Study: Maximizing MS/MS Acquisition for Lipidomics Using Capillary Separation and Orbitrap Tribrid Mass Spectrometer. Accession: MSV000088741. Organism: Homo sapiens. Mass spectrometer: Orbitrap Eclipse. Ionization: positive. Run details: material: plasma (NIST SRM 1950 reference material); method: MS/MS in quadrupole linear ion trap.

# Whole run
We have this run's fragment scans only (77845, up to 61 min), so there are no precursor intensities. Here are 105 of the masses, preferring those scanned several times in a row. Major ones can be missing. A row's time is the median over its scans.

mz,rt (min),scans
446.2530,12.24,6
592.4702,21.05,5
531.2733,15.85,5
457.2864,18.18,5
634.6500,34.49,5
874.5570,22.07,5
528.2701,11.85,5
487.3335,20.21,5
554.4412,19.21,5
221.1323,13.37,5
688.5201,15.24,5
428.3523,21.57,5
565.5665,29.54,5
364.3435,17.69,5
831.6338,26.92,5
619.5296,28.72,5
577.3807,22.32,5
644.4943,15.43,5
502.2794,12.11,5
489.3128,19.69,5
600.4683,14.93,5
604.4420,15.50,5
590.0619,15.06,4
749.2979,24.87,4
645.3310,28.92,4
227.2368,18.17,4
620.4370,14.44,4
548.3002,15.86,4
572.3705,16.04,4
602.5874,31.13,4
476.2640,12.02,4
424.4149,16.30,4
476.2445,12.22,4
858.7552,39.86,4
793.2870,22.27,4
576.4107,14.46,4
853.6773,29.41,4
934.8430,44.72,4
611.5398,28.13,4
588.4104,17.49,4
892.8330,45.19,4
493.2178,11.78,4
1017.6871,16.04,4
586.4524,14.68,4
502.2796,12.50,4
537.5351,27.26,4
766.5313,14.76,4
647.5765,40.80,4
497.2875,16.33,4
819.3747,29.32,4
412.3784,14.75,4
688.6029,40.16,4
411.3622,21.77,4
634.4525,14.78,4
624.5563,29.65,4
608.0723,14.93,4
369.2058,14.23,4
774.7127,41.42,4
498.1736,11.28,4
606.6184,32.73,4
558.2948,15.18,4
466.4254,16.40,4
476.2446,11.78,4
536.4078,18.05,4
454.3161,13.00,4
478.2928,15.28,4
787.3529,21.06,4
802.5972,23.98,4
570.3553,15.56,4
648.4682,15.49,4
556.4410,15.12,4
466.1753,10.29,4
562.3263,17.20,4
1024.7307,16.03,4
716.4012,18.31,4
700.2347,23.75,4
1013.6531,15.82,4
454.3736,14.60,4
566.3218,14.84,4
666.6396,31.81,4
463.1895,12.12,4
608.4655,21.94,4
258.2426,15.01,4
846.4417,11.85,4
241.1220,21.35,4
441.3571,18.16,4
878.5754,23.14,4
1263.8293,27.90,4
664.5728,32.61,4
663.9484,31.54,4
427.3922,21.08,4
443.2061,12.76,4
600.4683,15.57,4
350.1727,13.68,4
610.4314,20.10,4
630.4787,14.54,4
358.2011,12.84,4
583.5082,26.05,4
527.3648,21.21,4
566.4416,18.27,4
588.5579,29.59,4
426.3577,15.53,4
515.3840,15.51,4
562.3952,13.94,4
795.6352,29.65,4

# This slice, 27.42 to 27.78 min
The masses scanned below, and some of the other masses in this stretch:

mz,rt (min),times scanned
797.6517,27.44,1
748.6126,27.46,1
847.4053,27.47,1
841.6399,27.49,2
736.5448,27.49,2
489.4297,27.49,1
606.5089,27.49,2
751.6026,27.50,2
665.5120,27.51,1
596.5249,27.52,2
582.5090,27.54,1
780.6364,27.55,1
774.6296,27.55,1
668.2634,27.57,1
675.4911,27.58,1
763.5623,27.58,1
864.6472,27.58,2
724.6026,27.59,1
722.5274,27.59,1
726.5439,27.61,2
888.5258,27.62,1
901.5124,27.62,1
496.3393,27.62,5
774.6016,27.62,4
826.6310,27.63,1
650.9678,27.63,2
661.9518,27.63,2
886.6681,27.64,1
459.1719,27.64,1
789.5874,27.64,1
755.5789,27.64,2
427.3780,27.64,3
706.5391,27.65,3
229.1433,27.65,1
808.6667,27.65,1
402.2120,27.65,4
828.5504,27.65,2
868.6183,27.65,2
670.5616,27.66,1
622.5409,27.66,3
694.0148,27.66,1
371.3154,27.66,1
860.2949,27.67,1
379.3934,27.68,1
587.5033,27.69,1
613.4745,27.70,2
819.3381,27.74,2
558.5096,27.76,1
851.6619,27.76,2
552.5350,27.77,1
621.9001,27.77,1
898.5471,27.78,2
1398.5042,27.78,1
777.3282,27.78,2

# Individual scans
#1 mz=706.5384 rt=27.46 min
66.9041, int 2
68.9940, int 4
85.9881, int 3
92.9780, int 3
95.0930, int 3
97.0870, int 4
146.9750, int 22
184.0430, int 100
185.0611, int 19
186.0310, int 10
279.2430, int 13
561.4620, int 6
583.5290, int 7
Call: Ion formula probably C38H77NO8P+. Likely class: Glycerophospholipids. This scan alone may not settle the call.
Peaks:
583.5290 C36H71O5+
561.4620 C32H66O5P+
186.0310 C7H9NO3P+

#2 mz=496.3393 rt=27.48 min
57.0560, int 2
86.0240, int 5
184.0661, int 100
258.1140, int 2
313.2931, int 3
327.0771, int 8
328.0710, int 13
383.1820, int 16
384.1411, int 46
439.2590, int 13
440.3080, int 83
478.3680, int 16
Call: Ion formula C24H51NO7P+; adduct and structure open. This scan alone may not settle the call.

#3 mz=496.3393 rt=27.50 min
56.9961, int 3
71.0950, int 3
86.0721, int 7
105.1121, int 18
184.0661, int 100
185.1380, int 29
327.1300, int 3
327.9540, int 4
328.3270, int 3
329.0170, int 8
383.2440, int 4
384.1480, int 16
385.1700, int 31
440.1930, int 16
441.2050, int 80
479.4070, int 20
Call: Ion formula C24H51NO7P+; adduct and structure open. This scan alone may not settle the call. Some main peaks are unassigned, so the spectrum may be mixed.

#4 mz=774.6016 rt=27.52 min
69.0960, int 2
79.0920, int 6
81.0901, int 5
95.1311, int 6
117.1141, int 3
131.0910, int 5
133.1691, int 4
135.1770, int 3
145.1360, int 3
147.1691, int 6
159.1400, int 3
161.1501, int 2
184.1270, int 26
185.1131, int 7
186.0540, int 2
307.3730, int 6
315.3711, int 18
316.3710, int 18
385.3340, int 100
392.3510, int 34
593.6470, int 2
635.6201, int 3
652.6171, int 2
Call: Ion formula probably C43H85NO8P+.
Peaks:
392.3510 C25H46NO2+
385.3340 C26H43NO+•

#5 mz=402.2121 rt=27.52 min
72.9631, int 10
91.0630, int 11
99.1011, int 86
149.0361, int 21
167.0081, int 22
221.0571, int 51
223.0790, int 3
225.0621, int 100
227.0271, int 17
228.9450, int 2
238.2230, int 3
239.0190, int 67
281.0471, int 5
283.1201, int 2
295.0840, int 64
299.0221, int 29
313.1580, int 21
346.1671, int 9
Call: Likely siloxane background ion. This scan alone may not settle the call.

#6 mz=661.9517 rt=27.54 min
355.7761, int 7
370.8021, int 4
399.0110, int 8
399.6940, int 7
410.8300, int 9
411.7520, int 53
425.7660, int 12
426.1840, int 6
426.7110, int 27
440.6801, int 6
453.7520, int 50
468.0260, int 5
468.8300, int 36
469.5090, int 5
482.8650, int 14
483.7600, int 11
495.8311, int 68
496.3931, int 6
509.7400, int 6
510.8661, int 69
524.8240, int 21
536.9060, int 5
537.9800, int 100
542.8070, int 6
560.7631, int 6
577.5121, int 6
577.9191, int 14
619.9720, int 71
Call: Likely inorganic or metal-containing ion.

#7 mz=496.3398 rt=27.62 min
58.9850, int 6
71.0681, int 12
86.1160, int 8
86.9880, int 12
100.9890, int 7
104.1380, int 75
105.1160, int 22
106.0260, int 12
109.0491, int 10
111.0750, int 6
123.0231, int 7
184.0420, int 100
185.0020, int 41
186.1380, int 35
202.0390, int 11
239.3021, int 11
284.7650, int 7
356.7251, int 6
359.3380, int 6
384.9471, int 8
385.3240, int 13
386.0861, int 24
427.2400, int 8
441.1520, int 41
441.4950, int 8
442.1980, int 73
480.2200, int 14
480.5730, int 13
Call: Ion formula probably C24H51NO7P+. Some main peaks are unassigned, so the spectrum may be mixed.

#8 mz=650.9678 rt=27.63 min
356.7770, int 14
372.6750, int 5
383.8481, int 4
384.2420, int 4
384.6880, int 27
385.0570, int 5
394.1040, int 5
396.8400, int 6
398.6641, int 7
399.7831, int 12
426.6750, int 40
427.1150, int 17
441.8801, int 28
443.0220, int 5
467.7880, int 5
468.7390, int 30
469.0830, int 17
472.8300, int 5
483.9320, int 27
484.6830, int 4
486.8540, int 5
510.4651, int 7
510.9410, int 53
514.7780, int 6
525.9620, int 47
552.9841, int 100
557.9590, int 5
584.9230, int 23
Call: Likely inorganic or metal-containing ion.

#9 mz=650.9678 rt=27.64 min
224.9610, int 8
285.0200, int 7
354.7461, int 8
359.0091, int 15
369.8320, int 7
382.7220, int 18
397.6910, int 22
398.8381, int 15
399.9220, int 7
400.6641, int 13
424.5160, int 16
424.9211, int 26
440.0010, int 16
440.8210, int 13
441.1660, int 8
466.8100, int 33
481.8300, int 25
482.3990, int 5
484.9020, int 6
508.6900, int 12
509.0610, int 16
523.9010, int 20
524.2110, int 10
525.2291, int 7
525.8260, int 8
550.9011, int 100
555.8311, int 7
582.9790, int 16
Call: Likely inorganic or metal-containing ion.

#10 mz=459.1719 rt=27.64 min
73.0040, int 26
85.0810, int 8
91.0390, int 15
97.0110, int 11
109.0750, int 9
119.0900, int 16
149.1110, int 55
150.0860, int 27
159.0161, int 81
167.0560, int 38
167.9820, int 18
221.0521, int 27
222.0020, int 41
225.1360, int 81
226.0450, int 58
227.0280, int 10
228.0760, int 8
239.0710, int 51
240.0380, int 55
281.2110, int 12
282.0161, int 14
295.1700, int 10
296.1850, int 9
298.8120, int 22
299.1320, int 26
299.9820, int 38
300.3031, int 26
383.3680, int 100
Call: No annotation.

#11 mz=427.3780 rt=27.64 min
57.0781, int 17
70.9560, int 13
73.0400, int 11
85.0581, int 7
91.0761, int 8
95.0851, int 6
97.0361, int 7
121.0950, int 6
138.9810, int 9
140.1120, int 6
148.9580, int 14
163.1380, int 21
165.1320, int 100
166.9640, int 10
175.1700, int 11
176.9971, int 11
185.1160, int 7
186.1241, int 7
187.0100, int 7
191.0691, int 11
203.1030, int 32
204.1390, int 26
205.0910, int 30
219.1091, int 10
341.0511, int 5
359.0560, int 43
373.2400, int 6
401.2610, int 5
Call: Ion formula probably C26H51O4+. Some main peaks are unassigned, so the spectrum may be mixed.

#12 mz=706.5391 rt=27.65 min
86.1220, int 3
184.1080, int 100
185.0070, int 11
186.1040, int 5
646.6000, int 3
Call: Ion formula probably C38H77NO8P+. Likely class: Glycerophospholipids.

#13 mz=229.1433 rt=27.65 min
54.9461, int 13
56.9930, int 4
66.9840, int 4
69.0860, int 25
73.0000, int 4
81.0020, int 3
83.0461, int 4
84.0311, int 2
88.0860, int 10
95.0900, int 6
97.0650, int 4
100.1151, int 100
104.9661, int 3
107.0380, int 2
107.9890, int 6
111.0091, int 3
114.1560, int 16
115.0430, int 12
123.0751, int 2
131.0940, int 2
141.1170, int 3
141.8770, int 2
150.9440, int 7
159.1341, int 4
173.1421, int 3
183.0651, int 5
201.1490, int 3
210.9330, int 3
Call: Ion formula probably C12H21O4+. This ion alone may not settle the call. Some main peaks are unassigned, so the spectrum may be mixed.

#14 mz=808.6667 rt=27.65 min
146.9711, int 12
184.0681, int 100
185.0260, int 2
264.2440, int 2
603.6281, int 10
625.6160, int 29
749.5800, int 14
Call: Ion formula probably C48H90NO8+. Some main peaks are unassigned, so the spectrum may be mixed.

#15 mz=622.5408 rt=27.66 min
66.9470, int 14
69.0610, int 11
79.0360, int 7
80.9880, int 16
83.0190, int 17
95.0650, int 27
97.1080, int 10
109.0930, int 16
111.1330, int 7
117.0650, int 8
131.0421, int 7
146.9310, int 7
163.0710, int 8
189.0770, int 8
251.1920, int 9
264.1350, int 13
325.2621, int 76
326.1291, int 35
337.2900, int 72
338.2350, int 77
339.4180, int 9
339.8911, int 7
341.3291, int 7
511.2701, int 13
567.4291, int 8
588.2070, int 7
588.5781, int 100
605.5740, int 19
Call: Unassigned.

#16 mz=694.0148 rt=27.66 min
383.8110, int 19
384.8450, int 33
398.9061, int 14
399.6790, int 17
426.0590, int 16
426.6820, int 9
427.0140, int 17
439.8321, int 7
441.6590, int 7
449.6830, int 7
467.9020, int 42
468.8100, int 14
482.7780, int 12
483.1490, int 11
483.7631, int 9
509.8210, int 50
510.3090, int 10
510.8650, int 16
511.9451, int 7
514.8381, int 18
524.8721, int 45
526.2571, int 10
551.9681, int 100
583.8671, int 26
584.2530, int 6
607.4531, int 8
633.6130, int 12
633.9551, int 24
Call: Likely inorganic or metal-containing ion.

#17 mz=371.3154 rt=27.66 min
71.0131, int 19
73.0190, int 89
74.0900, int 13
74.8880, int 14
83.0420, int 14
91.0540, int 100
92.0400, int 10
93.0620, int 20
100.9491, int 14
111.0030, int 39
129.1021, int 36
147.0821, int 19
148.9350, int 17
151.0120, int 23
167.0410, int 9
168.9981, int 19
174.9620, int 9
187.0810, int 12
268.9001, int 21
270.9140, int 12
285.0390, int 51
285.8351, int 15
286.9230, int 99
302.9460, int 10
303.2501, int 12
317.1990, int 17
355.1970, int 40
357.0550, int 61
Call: Not annotated.

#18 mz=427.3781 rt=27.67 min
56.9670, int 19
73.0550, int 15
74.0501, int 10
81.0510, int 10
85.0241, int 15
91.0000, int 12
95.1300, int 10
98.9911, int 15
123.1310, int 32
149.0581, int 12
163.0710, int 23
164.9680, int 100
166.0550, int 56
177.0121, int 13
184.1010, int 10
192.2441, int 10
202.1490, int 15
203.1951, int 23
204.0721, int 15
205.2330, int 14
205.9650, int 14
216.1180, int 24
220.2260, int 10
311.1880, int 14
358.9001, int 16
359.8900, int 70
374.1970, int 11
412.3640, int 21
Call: Ion formula C26H51O4+; adduct and structure open. This scan alone may not settle the call. Some main peaks are unassigned, so the spectrum may be mixed.

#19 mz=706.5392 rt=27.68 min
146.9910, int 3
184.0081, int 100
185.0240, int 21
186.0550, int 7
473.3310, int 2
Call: Ion formula probably C38H77NO8P+. This scan alone may not settle the call.

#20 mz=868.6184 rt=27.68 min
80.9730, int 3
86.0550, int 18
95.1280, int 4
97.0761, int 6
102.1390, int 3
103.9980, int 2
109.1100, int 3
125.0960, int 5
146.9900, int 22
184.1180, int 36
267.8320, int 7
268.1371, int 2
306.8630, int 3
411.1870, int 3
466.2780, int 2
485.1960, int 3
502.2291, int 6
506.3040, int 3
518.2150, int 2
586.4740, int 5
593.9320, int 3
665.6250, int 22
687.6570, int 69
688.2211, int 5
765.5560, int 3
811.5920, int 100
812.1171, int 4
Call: Not annotated.

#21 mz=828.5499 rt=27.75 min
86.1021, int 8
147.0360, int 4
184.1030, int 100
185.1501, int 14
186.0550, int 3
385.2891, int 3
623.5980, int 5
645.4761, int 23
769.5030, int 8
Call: Ion formula probably C48H79NO8P+. This scan alone may not settle the call. Some main peaks are unassigned, so the spectrum may be mixed.

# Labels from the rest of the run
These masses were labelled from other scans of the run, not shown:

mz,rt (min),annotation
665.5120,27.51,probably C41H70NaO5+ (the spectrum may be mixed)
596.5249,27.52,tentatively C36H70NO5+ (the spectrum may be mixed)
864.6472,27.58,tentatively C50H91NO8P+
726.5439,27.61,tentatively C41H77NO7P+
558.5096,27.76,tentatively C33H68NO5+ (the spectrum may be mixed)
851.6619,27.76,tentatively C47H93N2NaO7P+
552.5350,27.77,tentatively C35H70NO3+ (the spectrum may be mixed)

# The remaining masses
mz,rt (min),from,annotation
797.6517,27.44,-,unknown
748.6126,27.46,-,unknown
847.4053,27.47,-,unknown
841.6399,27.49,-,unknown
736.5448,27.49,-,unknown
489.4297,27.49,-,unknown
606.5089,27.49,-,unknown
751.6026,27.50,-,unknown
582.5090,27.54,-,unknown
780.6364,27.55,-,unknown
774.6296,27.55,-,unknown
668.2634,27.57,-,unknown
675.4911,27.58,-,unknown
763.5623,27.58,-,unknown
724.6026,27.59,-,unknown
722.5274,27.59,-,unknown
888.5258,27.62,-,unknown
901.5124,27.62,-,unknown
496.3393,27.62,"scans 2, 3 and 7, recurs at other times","probably C24H51NO7P+ (perhaps background, or a peak's tail)"
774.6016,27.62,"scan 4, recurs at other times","tentatively C43H85NO8P+ (perhaps background, or a peak's tail)"
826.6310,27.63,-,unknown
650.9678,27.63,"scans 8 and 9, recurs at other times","probably an inorganic or metal-containing ion (perhaps background, or a peak's tail)"
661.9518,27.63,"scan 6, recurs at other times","probably an inorganic or metal-containing ion (perhaps background, or a peak's tail)"
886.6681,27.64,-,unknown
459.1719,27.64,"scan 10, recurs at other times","unknown (perhaps background, or a peak's tail)"
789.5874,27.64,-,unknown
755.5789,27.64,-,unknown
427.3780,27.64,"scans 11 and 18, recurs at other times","tentatively C26H51O4+ (the spectrum may be mixed) (perhaps background, or a peak's tail)"
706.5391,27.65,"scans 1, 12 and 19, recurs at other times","tentatively C38H77NO8P+ (perhaps background, or a peak's tail)"
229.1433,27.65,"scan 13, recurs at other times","tentatively C12H21O4+ (the spectrum may be mixed) (perhaps background, or a peak's tail)"
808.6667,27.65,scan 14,tentatively C48H90NO8+ (the spectrum may be mixed)
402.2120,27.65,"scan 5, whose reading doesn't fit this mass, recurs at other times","unknown (perhaps background, or a peak's tail)"
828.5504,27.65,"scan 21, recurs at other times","tentatively C48H79NO8P+ (the spectrum may be mixed) (perhaps background, or a peak's tail)"
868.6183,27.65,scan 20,unknown
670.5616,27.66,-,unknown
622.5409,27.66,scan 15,unknown
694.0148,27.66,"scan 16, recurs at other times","probably an inorganic or metal-containing ion (perhaps background, or a peak's tail)"
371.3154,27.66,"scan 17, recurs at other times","unknown (perhaps background, or a peak's tail)"
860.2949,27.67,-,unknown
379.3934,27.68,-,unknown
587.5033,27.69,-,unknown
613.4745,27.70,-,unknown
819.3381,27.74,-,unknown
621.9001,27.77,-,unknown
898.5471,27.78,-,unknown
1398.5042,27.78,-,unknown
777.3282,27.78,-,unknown